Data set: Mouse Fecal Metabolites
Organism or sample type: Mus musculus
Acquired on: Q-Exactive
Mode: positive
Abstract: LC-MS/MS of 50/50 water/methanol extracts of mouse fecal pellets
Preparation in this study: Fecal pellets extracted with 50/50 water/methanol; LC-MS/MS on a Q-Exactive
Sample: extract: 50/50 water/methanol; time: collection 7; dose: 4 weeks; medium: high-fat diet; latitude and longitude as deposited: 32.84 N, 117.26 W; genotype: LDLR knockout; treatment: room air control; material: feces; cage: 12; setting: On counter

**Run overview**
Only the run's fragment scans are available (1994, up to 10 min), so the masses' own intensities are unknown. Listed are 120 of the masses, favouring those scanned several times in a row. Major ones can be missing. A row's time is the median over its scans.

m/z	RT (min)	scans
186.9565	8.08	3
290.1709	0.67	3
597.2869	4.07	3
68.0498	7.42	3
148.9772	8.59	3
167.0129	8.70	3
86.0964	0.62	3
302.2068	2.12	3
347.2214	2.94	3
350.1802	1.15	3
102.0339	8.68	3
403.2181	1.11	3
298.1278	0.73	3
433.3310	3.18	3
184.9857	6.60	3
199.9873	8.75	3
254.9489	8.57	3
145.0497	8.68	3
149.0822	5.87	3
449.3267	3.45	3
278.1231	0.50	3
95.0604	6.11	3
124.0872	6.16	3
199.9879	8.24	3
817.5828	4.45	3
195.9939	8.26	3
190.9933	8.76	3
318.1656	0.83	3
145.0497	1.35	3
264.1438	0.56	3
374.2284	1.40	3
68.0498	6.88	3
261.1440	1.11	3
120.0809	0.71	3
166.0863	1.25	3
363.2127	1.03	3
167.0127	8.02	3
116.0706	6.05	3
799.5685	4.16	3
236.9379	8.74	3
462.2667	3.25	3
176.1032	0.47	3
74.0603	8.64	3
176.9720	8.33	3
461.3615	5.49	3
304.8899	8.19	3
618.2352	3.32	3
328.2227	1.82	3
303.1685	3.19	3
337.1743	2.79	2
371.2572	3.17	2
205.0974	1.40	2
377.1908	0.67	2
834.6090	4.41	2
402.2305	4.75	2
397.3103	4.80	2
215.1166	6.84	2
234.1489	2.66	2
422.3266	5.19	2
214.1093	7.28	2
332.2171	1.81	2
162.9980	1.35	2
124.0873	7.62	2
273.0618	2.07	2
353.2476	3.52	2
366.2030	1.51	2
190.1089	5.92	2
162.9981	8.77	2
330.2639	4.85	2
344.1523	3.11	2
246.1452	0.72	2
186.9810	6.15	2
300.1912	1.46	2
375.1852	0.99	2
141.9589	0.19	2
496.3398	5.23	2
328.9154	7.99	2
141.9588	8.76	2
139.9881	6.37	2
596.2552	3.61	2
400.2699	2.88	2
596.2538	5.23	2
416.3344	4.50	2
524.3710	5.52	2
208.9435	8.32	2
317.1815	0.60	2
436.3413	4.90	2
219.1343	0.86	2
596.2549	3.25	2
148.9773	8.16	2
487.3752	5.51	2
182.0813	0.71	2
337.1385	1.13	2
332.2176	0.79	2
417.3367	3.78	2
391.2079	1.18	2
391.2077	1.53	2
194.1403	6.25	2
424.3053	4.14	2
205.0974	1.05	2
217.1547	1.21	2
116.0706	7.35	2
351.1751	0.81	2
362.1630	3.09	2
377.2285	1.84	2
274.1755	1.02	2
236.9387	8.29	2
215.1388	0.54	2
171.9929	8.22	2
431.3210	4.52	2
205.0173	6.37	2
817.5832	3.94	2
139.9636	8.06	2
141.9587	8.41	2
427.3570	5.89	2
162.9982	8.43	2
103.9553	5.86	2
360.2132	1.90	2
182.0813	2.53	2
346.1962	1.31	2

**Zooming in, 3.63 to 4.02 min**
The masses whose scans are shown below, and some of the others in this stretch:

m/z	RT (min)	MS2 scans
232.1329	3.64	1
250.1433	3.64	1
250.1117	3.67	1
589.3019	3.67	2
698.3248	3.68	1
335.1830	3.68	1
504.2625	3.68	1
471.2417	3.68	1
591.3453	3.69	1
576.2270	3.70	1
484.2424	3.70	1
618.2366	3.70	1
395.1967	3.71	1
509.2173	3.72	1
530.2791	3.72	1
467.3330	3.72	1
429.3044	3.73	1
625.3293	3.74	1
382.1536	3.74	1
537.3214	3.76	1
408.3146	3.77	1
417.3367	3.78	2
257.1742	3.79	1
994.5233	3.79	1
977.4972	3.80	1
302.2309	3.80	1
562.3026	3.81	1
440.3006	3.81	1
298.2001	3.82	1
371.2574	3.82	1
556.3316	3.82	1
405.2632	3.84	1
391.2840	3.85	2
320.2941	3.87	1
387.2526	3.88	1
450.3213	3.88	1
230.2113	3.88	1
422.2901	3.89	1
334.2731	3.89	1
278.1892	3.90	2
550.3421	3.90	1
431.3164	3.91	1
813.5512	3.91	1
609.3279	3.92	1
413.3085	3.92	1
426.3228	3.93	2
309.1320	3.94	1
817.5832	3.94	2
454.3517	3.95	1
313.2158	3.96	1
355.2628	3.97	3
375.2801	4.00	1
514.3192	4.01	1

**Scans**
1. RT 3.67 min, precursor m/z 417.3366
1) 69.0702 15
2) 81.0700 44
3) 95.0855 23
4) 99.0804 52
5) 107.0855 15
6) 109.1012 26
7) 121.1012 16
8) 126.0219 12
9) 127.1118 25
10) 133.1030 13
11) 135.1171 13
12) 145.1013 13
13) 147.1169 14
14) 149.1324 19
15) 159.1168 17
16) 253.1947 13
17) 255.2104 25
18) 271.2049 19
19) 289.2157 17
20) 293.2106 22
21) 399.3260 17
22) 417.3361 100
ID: The ion is C27H45O3+. Confidence 1.00. Likely class: Steroids and steroid derivatives.
Annotated peaks:
417.3361: precursor
399.3260: C27H43O2+ (H2O lost)
293.2106: C18H29O3+ (C9H16 lost)
289.2157: C19H29O2+ (C8H16O lost)
271.2049: C19H27O+ (C8H18O2 lost)
255.2104: C19H27+ (C8H18O3 lost)
159.1168: C12H15+
149.1324: C11H17+
147.1169: C11H15+
145.1013: C11H13+
135.1171: C10H15+
127.1118: C8H15O+
121.1012: C9H13+
109.1012: C8H13+
107.0855: C8H11+
99.0804: C6H11O+
95.0855: C7H11+
81.0700: C6H9+
69.0702: C5H9+

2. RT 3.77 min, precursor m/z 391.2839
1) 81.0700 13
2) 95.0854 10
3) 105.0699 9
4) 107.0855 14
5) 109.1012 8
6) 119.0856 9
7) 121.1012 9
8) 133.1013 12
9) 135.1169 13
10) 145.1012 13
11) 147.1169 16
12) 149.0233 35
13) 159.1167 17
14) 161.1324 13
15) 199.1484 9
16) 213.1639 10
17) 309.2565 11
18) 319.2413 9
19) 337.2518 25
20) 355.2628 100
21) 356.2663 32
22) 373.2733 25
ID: [M+H-H2O]+ of cholic acid (C24H40O5); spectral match. CC(CCC(=O)O)C1CCC2C3C(O)CC4CC(O)CCC4(C)C3CC(O)C12C Ambiguous: Muricholic acid (CC(CCC(=O)O)C1CCC2C3C(O)C(O)C4CC(O)CCC4(C)C3CCC12C) fits too. (Steroids and steroid derivatives).
Annotated peaks:
373.2733: C24H37O3+ (H2O lost)
355.2628: C24H35O2+ (2 H2O lost)
337.2518: C24H33O+ (3 H2O lost)
319.2413: C24H31+
309.2565: C23H33+
213.1639: C16H21+ (C8H18O4 lost)
199.1484: C15H19+ (C9H20O4 lost)
161.1324: C12H17+
159.1167: C12H15+
149.0233: C8H5O3+
147.1169: C11H15+
145.1012: C11H13+
135.1169: C10H15+
133.1013: C10H13+
121.1012: C9H13+
119.0856: C9H11+
109.1012: C8H13+
107.0855: C8H11+
105.0699: C8H9+
95.0854: C7H11+
81.0700: C6H9+

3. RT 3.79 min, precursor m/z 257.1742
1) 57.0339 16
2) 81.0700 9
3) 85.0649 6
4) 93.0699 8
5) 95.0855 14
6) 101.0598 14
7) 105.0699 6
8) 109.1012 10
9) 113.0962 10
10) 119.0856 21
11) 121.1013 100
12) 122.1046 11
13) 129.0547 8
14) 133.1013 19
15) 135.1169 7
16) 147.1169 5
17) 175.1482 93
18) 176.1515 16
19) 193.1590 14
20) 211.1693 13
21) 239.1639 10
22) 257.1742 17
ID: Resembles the [M+H]+ spectrum of Dodecanedioic acid (O=C(O)CCCCCCCCCCC(=O)O, m/z 231.1591); the precursor differs by +C2H2. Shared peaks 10, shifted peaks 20. Ion C14H25O4+, neutral C14H24O4. Treat the relationship as a lead only.
Annotated peaks:
257.1742: precursor
239.1639: C14H23O3+ (H2O lost)
211.1693: C13H23O2+ (CH2O2 lost)
193.1590: C13H21O+ (CH2O2 + H2O lost)
175.1482: C13H19+
147.1169: C11H15+
135.1169: C10H15+ (C4H10O4 lost)
133.1013: C10H13+
121.1013: C9H13+ (C5H12O4 lost)
119.0856: C9H11+
109.1012: C8H13+ (C6H12O4 lost)
105.0699: C8H9+
101.0598: C5H9O2+ (C9H16O2 lost)
95.0855: C7H11+ (C7H14O4 lost)
93.0699: C7H9+ (C7H16O4 lost)
85.0649: C5H9O+ (C9H16O3 lost)
81.0700: C6H9+ (C8H16O4 lost)
57.0339: C3H5O+

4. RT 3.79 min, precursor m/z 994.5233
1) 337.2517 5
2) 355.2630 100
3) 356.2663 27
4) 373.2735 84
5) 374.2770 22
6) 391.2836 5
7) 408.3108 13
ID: The ion is C48H84NO16S2+. This ion alone may not settle the call. Confidence 0.94.
Annotated peaks:
408.3108: C24H42NO4+
391.2836: C24H39O4+
373.2735: C24H37O3+
355.2630: C24H35O2+
337.2517: C24H33O+

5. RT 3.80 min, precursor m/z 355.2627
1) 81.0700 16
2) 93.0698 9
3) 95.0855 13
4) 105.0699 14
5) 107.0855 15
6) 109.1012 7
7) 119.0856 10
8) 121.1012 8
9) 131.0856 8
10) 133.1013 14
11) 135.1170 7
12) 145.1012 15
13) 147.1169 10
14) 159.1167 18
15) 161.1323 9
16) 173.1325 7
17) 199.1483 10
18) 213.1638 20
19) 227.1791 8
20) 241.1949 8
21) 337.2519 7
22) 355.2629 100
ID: The ion is C24H35O2+. Confidence 1.00. Likely class: Steroids and steroid derivatives. May be an in-source fragment.
Annotated peaks:
355.2629: precursor
337.2519: C24H33O+ (H2O lost)
241.1949: C18H25+ (C6H10O2 lost)
227.1791: C17H23+ (C7H12O2 lost)
213.1638: C16H21+ (C8H14O2 lost)
199.1483: C15H19+ (C9H16O2 lost)
173.1325: C13H17+ (C11H18O2 lost)
161.1323: C12H17+ (C12H18O2 lost)
159.1167: C12H15+ (C12H20O2 lost)
147.1169: C11H15+
145.1012: C11H13+
135.1170: C10H15+
133.1013: C10H13+
131.0856: C10H11+
121.1012: C9H13+
119.0856: C9H11+
109.1012: C8H13+
107.0855: C8H11+
105.0699: C8H9+
95.0855: C7H11+
93.0698: C7H9+
81.0700: C6H9+

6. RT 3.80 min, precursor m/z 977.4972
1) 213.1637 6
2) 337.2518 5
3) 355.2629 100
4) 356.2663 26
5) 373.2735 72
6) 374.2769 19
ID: The ion is C48H81O16S2+. Confidence 1.00. Likely class: Steroids and steroid derivatives.
Candidates for C24H40O8S [2M+H]+, with the chance of each:
Cholic acid 3-sulfate, CC(CCC(=O)O)C1CCC2C3C(O)CC4CC(OS(=O)(=O)O)CCC4(C)C3CC(O)C12C, p=13%
not listed, p=87%
Annotated peaks:
373.2735: C24H37O3+
355.2629: C24H35O2+
337.2518: C24H33O+
213.1637: C16H21+

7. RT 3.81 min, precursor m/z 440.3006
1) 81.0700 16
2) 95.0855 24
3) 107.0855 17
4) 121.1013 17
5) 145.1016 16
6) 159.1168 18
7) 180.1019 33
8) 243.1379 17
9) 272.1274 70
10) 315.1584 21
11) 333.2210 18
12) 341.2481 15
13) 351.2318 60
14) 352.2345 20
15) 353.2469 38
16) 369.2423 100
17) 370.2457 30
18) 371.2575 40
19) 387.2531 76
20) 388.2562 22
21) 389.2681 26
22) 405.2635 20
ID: The ion is C24H42NO6+. Confidence 1.00. Likely class: Steroids and steroid derivatives.
Annotated peaks:
405.2635: C24H37O5+ (H2O + NH3 lost)
387.2531: C24H35O4+ (2 H2O + NH3 lost)
369.2423: C24H33O3+
351.2318: C24H31O2+
341.2481: C23H33O2+
272.1274: C13H20O6+•
180.1019: C10H14NO2+
159.1168: C12H15+
145.1016: C11H13+
121.1013: C9H13+
107.0855: C8H11+
95.0855: C7H11+
81.0700: C6H9+

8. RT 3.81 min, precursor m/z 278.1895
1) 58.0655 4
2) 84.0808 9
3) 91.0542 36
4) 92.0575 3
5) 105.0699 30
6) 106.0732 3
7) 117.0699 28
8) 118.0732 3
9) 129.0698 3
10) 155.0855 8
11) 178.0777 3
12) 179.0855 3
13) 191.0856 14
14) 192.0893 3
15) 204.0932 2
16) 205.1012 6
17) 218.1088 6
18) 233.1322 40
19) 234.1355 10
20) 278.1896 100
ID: Putatively Amitriptyline (C20H23N, [M+H]+): CN(C)CCC=C1c2ccccc2CCc2ccccc21. Belongs to Benzenoids / Dibenzocycloheptenes.
Annotated peaks:
278.1896: precursor
233.1322: C18H17+ (C2H7N lost)
218.1088: C17H14+•
205.1012: C16H13+ (piece *C=C1c2ccccc2CCc2ccccc21)
191.0856: C15H11+ (C5H13N lost)
179.0855: C14H11+ (C6H13N lost)
155.0855: C12H11+ (C8H13N lost)
129.0698: C10H9+ (C10H15N lost)
117.0699: C9H9+ (C11H15N lost)
105.0699: C8H9+ (C12H15N lost)
91.0542: C7H7+ benzyl/tropylium
84.0808: C5H10N+ (C15H14 lost)
58.0655: C3H8N+ dimethyliminium

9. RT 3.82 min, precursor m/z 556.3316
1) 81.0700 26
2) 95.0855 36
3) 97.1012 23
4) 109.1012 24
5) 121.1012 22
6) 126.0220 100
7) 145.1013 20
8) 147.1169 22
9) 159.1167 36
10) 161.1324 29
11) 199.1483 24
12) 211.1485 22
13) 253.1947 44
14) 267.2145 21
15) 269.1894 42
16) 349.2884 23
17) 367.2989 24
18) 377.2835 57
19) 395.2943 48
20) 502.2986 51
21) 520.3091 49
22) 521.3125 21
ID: Likely formula C29H49NO7S ([M+H]+, ion C29H50NO7S+). Confidence 0.85. Likely class: Steroids and steroid derivatives.
Annotated peaks:
520.3091: C29H46NO5S+ (2 H2O lost)
502.2986: C29H44NO4S+ (3 H2O lost)
395.2943: C27H39O2+
377.2835: C27H37O+
367.2989: C26H39O+
349.2884: C26H37+
269.1894: C19H25O+
267.2145: C17H31S+
253.1947: C19H25+
211.1485: C16H19+
199.1483: C15H19+
161.1324: C12H17+
159.1167: C12H15+
147.1169: C11H15+
145.1013: C11H13+
126.0220: C2H8NO3S+
121.1012: C9H13+
109.1012: C8H13+
97.1012: C7H13+
95.0855: C7H11+
81.0700: C6H9+

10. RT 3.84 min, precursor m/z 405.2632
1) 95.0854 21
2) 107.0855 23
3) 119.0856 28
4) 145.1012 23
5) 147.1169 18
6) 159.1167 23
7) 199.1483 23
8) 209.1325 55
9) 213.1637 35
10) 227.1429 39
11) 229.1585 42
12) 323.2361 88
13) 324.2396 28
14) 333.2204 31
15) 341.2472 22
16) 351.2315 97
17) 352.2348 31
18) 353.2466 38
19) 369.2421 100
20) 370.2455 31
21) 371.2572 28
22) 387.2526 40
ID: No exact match. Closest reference: 12-Ketolithocholic acid, CC(CCC(=O)O)C1CCC2C3CCC4CC(O)CCC4(C)C3CC(=O)C12C ([M+H]+ 391.2843), shifted by +13.9793 (+O -H2). (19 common, 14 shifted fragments) Ion C24H37O5+, neutral C24H36O5. Treat the relationship as a lead only.
Annotated peaks:
387.2526: C24H35O4+ (H2O lost)
369.2421: C24H33O3+ (2 H2O lost)
351.2315: C24H31O2+ (3 H2O lost)
341.2472: C23H33O2+ (CH2O2 + H2O lost)
333.2204: C24H29O+
323.2361: C23H31O+
229.1585: C16H21O+ (C8H16O4 lost)
227.1429: C16H19O+ (C8H18O4 lost)
213.1637: C16H21+ (C8H16O5 lost)
209.1325: C16H17+
199.1483: C15H19+
159.1167: C12H15+
147.1169: C11H15+
145.1012: C11H13+
119.0856: C9H11+
107.0855: C8H11+
95.0854: C7H11+

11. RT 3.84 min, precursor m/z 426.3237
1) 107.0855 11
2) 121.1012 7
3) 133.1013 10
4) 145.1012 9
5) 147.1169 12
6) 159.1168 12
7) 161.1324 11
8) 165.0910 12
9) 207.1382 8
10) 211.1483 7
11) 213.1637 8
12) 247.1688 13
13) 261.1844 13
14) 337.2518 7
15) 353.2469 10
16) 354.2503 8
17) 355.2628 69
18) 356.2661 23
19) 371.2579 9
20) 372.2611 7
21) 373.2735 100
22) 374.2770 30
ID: [M+NH4]+ of C24H40O5: cholic acid, CC(CCC(=O)O)C1CCC2C3C(O)CC4CC(O)CCC4(C)C3CC(O)C12C, or an isomer much like it. Confidence 0.96. Likely class: Steroids and steroid derivatives.
Candidates for C24H40O5 [M+NH4]+, with the chance of each:
cholic acid, CC(CCC(=O)O)C1CCC2C3C(O)CC4CC(O)CCC4(C)C3CC(O)C12C, p=44%
Muricholic acid, CC(CCC(=O)O)C1CCC2C3C(O)C(O)C4CC(O)CCC4(C)C3CCC12C, p=10%
CC(CCC(=O)O)C1C(O)CC2C3C(O)CC4CCCCC4(C)C3CC(O)C21C, p=7%
CC(CCC(=O)O)C1CC(O)C2C3CCC4CC(O)CCC4(C)C3C(O)CC12C, p=5%
1,3,12-Trihydroxycholan-24-oic acid, CC(CCC(=O)O)C1CCC2C3CCC4CC(O)CC(O)C4(C)C3CC(O)C12C, p=4%
not listed, p=30%
Annotated peaks:
373.2735: C24H37O3+ (2 H2O + NH3 lost)
355.2628: C24H35O2+
337.2518: C24H33O+
213.1637: C16H21+
211.1483: C16H19+
207.1382: C13H19O2+
165.0910: C10H13O2+
161.1324: C12H17+
159.1168: C12H15+
147.1169: C11H15+
145.1012: C11H13+
133.1013: C10H13+
121.1012: C9H13+
107.0855: C8H11+

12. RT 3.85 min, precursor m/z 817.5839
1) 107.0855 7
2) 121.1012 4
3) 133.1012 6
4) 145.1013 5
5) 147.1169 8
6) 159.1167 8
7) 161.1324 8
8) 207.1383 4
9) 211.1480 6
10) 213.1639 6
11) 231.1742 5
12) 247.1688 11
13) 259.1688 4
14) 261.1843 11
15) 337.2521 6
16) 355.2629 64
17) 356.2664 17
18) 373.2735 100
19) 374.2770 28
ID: Elutes with scan 11, and together they fit one molecule, C24H40O5, as [M+NH4]+ there and [2M+H]+ here. The ion is then C48H81O10+.
Annotated peaks:
373.2735: C24H37O3+
355.2629: C24H35O2+
337.2521: C24H33O+
261.1843: C17H25O2+
259.1688: C17H23O2+
247.1688: C16H23O2+
231.1742: C16H23O+
213.1639: C16H21+
211.1480: C16H19+
207.1383: C13H19O2+
161.1324: C12H17+
159.1167: C12H15+
147.1169: C11H15+
145.1013: C11H13+
133.1012: C10H13+
121.1012: C9H13+
107.0855: C8H11+

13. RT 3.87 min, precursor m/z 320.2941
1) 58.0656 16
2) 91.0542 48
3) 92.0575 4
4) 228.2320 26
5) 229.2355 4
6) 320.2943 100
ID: Likely formula C21H38NO ([M]+, ion C21H38NO+). Confidence 0.95. Likely class: Benzene and substituted derivatives.
Candidates for C21H38NO [M]+, with the chance of each:
benzyl-(12-hydroxydodecyl)-dimethylazanium, C[N+](C)(CCCCCCCCCCCCO)Cc1ccccc1, p=48%
benzyl-(2-hydroxydodecyl)-dimethylazanium, CCCCCCCCCCC(O)C[N+](C)(C)Cc1ccccc1, p=12%
benzyl-(11-hydroxydodecyl)-dimethylazanium, CC(O)CCCCCCCCCC[N+](C)(C)Cc1ccccc1, p=10%
not listed, p=30%
Annotated peaks:
320.2943: precursor
228.2320: C14H30NO+ (C7H8 lost)
91.0542: C7H7+
58.0656: C3H8N+

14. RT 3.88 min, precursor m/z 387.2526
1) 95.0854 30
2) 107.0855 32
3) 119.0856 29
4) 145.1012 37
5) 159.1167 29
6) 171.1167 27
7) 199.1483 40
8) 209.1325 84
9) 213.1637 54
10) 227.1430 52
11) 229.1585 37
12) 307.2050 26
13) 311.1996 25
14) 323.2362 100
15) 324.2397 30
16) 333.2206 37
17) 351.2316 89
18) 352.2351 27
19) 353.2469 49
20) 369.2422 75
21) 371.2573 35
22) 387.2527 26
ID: Elutes with scan 10, and the two masses fit one molecule, C24H36O5, as [M+H]+ there and [M+H-H2O]+ here. That would make the ion C24H35O4+.
Annotated peaks:
387.2527: precursor
369.2422: C24H33O3+ (H2O lost)
351.2316: C24H31O2+ (2 H2O lost)
333.2206: C24H29O+ (3 H2O lost)
323.2362: C23H31O+ (CH2O2 + H2O lost)
311.1996: C21H27O2+ (C3H8O2 lost)
307.2050: C22H27O+
229.1585: C16H21O+ (C8H14O3 lost)
227.1430: C16H19O+ (C8H16O3 lost)
213.1637: C16H21+ (C8H14O4 lost)
209.1325: C16H17+ (C8H18O4 lost)
199.1483: C15H19+ (C9H16O4 lost)
171.1167: C13H15+
159.1167: C12H15+
145.1012: C11H13+
119.0856: C9H11+
107.0855: C8H11+
95.0854: C7H11+

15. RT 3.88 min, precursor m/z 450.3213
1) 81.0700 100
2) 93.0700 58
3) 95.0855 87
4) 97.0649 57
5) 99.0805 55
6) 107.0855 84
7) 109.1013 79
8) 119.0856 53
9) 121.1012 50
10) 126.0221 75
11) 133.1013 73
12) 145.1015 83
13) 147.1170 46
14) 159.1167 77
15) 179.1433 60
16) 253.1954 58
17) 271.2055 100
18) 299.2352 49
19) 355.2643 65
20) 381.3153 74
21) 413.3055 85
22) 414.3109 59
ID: The ion is C26H44NO5+. Confidence 0.99.
Annotated peaks:
355.2643: C24H35O2+
299.2352: C21H31O+ (C5H13NO4 lost)
271.2055: C19H27O+ (C7H17NO4 lost)
179.1433: C12H19O+
159.1167: C12H15+
147.1170: C11H15+
145.1015: C11H13+
133.1013: C10H13+
121.1012: C9H13+
119.0856: C9H11+
109.1013: C8H13+
107.0855: C8H11+
99.0805: C6H11O+
97.0649: C6H9O+
95.0855: C7H11+
93.0700: C7H9+
81.0700: C6H9+

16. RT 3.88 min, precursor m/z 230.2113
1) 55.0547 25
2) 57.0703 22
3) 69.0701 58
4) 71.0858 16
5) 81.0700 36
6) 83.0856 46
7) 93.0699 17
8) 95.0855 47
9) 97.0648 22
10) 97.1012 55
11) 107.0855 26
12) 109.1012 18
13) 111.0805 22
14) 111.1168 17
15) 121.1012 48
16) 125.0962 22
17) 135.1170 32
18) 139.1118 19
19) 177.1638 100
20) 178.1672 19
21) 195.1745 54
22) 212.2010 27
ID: The ion is C13H28NO2+. Confidence 0.99. Likely class: Fatty Acyls.
Annotated peaks:
212.2010: C13H26NO+ (H2O lost)
195.1745: C13H23O+ (H2O + NH3 lost)
177.1638: C13H21+ (2 H2O + NH3 lost)
135.1170: C10H15+
125.0962: C8H13O+
121.1012: C9H13+
111.1168: C8H15+ (C5H13NO2 lost)
111.0805: C7H11O+
109.1012: C8H13+
107.0855: C8H11+
97.1012: C7H13+ (C6H15NO2 lost)
97.0648: C6H9O+
95.0855: C7H11+
93.0699: C7H9+
83.0856: C6H11+ (C7H17NO2 lost)
81.0700: C6H9+
71.0858: C5H11+ (C8H17NO2 lost)
69.0701: C5H9+ (C8H19NO2 lost)
57.0703: C4H9+ (C9H19NO2 lost)
55.0547: C4H7+ (C9H21NO2 lost)

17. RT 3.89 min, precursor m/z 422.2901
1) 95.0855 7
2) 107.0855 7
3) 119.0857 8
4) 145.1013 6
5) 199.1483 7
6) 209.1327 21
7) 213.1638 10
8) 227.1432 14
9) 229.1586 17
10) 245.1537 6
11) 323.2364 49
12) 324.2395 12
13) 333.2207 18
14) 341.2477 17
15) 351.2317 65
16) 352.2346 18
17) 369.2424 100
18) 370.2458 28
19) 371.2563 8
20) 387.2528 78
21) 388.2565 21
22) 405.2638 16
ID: Elutes with scan 10, and the two masses fit one molecule, C24H36O5, as [M+H]+ there and [M+NH4]+ here. [M+NH4]+ of C24H36O5; a weak lead is 3a-7,12-diketo-cholanic-acid, CC(CCC(=O)O)C1CCC2C3C(=O)CC4CC(O)CCC4(C)C3CC(=O)C12C or something close to it. Confidence 0.66. Likely class: Steroids and steroid derivatives.
Candidates for C24H36O5 [M+NH4]+, with the chance of each:
3a-7,12-diketo-cholanic-acid, CC(CCC(=O)O)C1CCC2C3C(=O)CC4CC(O)CCC4(C)C3CC(=O)C12C, p=34%
3alpha-Hydroxy-1,7-dioxo-5beta-cholan-24-oic Acid, CC(CCC(=O)O)C1CCC2C3C(=O)CC4CC(O)CC(=O)C4(C)C3CCC12C, p=5%
CC(CCC(=O)O)C1CCC2C3CC(=O)C4CC(=O)CCC4(C)C3CC(O)C12C, p=3%
not listed, p=58%
Annotated peaks:
405.2638: C24H37O5+ (NH3 lost)
387.2528: C24H35O4+ (H2O + NH3 lost)
369.2424: C24H33O3+ (2 H2O + NH3 lost)
351.2317: C24H31O2+
341.2477: C23H33O2+
333.2207: C24H29O+
323.2364: C23H31O+
245.1537: C16H21O2+ (C8H19NO3 lost)
229.1586: C16H21O+ (C8H19NO4 lost)
227.1432: C16H19O+
213.1638: C16H21+
209.1327: C16H17+
199.1483: C15H19+
145.1013: C11H13+
119.0857: C9H11+
107.0855: C8H11+
95.0855: C7H11+

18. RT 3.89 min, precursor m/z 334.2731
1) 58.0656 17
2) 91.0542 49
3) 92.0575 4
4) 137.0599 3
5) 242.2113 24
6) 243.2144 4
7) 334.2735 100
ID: Likely formula C21H36NO2 ([M]+, ion C21H36NO2+). Confidence 0.93. Likely class: Benzene and substituted derivatives.
Candidates for C21H36NO2 [M]+, with the chance of each:
C[N+](C)(CCCCCCCCCCCC(=O)O)Cc1ccccc1 (in silico), p=22%
not listed, p=78%
Annotated peaks:
334.2735: precursor
242.2113: C14H28NO2+ (C7H8 lost)
137.0599: C8H9O2+ (C13H27N lost)
91.0542: C7H7+
58.0656: C3H8N+

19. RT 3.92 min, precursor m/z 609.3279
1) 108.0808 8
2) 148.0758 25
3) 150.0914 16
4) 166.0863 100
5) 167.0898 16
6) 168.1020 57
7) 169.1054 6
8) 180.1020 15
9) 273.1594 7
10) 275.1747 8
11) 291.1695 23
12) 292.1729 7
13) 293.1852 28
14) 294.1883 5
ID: The ion is C33H45N4O7+. Confidence 0.96. Likely class: Tetrapyrroles and derivatives.
Annotated peaks:
293.1852: C16H25N2O3+
291.1695: C16H23N2O3+
275.1747: C16H23N2O2+
273.1594: C16H21N2O2+
180.1020: C10H14NO2+
168.1020: C9H14NO2+
166.0863: C9H12NO2+
150.0914: C9H12NO+
148.0758: C9H10NO+
108.0808: C7H10N+

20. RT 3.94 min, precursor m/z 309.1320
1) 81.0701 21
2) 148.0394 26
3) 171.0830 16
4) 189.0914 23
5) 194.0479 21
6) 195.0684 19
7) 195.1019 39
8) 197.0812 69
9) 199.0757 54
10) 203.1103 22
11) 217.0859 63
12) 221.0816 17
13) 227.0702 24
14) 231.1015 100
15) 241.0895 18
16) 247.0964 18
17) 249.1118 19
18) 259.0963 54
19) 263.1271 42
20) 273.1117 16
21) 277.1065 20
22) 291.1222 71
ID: Likely formula C16H20O6 ([M+H]+, ion C16H21O6+). Confidence 0.94. Likely class: Prenol lipids.
Annotated peaks:
291.1222: C16H19O5+ (H2O lost)
277.1065: C15H17O5+ (CH4O lost)
273.1117: C16H17O4+ (2 H2O lost)
263.1271: C15H19O4+ (CH2O2 lost)
259.0963: C15H15O4+
249.1118: C14H17O4+ (C2H4O2 lost)
247.0964: C14H15O4+ (C2H6O2 lost)
231.1015: C14H15O3+ (C2H6O3 lost)
227.0702: C14H11O3+
221.0816: C12H13O4+ (C4H8O2 lost)
217.0859: C13H13O3+ (C3H8O3 lost)
199.0757: C13H11O2+
197.0812: C10H13O4+ (C6H8O2 lost)
195.1019: C11H15O3+ (C5H6O3 lost)
189.0914: C12H13O2+ (C4H8O4 lost)
81.0701: C6H9+

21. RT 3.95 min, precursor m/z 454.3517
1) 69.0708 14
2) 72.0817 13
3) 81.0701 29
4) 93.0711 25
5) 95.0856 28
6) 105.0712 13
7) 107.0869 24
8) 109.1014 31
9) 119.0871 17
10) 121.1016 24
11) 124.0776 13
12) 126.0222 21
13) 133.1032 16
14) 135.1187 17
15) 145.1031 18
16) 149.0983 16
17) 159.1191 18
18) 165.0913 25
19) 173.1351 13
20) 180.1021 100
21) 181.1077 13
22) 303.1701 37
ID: The ion is C26H48NO5+. Confidence 1.00.
Annotated peaks:
180.1021: C10H14NO2+
165.0913: C10H13O2+
121.1016: C9H13+
109.1014: C8H13+
105.0712: C8H9+
95.0856: C7H11+
93.0711: C7H9+
81.0701: C6H9+
69.0708: C5H9+

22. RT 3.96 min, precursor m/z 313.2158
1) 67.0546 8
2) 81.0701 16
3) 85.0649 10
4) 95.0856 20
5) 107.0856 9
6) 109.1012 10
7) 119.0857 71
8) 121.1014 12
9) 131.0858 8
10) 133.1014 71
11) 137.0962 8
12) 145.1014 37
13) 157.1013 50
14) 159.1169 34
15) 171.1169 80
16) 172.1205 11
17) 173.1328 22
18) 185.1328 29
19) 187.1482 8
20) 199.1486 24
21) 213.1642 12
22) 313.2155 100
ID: Best ion formula, uncertain: C21H29O2+. Confidence 0.81.
Annotated peaks:
313.2155: precursor
213.1642: C16H21+ (C5H8O2 lost)
199.1486: C15H19+ (C6H10O2 lost)
187.1482: C14H19+ (C7H10O2 lost)
185.1328: C14H17+ (C7H12O2 lost)
173.1328: C13H17+ (C8H12O2 lost)
171.1169: C13H15+ (C8H14O2 lost)
159.1169: C12H15+ (C9H14O2 lost)
157.1013: C12H13+ (C9H16O2 lost)
145.1014: C11H13+ (C10H16O2 lost)
137.0962: C9H13O+ (C12H16O lost)
133.1014: C10H13+ (C11H16O2 lost)
131.0858: C10H11+ (C11H18O2 lost)
121.1014: C9H13+ (C12H16O2 lost)
119.0857: C9H11+ (C12H18O2 lost)
109.1012: C8H13+
107.0856: C8H11+
95.0856: C7H11+
85.0649: C5H9O+
81.0701: C6H9+
67.0546: C5H7+

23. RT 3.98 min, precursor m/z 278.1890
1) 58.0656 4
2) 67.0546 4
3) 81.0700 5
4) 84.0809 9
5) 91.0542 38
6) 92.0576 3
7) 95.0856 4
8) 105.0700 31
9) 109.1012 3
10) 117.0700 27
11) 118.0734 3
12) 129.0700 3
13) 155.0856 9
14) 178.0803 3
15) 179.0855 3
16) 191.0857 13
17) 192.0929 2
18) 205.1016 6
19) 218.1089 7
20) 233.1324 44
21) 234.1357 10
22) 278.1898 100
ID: Level 2: Amitriptyline | C20H23N | [M+H]+ | CN(C)CCC=C1c2ccccc2CCc2ccccc21. Belongs to Dibenzocycloheptenes.
Annotated peaks:
278.1898: precursor
233.1324: C18H17+ (C2H7N lost)
218.1089: C17H14+•
205.1016: C16H13+ (piece *C=C1c2ccccc2CCc2ccccc21)
191.0857: C15H11+ (C5H13N lost)
179.0855: C14H11+ (C6H13N lost)
155.0856: C12H11+ (C8H13N lost)
129.0700: C10H9+ (C10H15N lost)
117.0700: C9H9+ (C11H15N lost)
105.0700: C8H9+ (C12H15N lost)
91.0542: C7H7+ benzyl/tropylium
84.0809: C5H10N+ (C15H14 lost)
58.0656: C3H8N+ dimethyliminium

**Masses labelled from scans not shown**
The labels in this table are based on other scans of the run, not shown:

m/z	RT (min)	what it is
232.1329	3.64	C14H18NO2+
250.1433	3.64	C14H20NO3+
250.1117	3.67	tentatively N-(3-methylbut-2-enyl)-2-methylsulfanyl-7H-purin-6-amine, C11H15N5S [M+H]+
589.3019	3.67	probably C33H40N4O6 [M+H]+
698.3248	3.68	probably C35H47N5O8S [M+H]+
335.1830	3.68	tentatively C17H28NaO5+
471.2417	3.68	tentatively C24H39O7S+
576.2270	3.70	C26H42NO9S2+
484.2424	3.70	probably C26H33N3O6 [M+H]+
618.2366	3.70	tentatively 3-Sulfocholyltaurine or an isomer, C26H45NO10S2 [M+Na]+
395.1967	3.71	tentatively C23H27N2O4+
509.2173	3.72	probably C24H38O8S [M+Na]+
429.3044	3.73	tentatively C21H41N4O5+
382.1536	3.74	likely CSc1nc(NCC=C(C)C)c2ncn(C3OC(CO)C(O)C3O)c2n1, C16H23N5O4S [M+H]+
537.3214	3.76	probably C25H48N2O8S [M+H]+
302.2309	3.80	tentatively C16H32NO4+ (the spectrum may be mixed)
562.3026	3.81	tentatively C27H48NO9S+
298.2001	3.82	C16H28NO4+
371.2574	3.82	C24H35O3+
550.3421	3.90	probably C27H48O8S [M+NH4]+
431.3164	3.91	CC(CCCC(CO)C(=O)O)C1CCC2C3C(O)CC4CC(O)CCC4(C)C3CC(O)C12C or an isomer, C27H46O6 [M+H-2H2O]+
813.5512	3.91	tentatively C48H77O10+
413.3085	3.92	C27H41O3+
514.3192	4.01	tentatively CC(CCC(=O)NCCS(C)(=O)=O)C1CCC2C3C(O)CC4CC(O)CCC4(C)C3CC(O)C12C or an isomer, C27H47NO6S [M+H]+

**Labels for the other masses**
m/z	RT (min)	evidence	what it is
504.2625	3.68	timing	probably [M+NH4]+ of the molecule that gives 509.2173 (C24H38O8S)
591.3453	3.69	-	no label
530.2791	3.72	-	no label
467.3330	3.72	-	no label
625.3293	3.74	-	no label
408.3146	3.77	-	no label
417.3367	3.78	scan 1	C27H45O3+
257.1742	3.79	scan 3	probably C14H24O4 [M+H]+
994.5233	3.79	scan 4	probably C48H84NO16S2+
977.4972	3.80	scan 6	C48H81O16S2+
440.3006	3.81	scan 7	C24H42NO6+
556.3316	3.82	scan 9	probably C29H49NO7S [M+H]+
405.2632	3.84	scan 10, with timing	probably [M+H]+ of the molecule that gives 422.2901 (tentatively 3a-7,12-diketo-cholanic-acid or an isomer)
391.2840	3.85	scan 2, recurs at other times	putatively cholic acid or an isomer, C24H40O5 [M+H-H2O]+ (perhaps background, or a peak's tail)
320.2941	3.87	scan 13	probably C21H38NO [M]+
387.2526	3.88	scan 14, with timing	probably [M+H-H2O]+ of the molecule that gives 422.2901 (tentatively 3a-7,12-diketo-cholanic-acid or an isomer)
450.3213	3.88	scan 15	C26H44NO5+
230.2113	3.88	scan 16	C13H28NO2+
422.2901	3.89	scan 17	tentatively 3a-7,12-diketo-cholanic-acid or an isomer, C24H36O5 [M+NH4]+
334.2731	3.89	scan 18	probably C21H36NO2 [M]+
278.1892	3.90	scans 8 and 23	putatively Amitriptyline, C20H23N [M+H]+
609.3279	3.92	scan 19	C33H45N4O7+
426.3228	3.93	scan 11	cholic acid or an isomer, C24H40O5 [M+NH4]+
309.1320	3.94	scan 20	probably C16H20O6 [M+H]+
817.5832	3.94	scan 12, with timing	probably [2M+H]+ of the molecule that gives 426.3228 (cholic acid or an isomer)
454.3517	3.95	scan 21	C26H48NO5+
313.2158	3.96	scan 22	tentatively C21H29O2+
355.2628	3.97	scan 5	C24H35O2+
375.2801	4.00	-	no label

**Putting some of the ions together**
- At 3.72 min, 2 masses probably come from one molecule, C24H38O8S: 509.2173 [M+Na]+ and 504.2625 [M+NH4]+.
- At 3.89 min, 3 masses probably come from one molecule, tentatively 3a-7,12-diketo-cholanic-acid or an isomer (C24H36O5): 422.2901 [M+NH4]+, 405.2632 [M+H]+ and 387.2526 [M+H-H2O]+.
- At 3.93 min, 2 masses probably come from one molecule, cholic acid or an isomer (C24H40O5): 426.3228 [M+NH4]+ and 817.5832 [2M+H]+.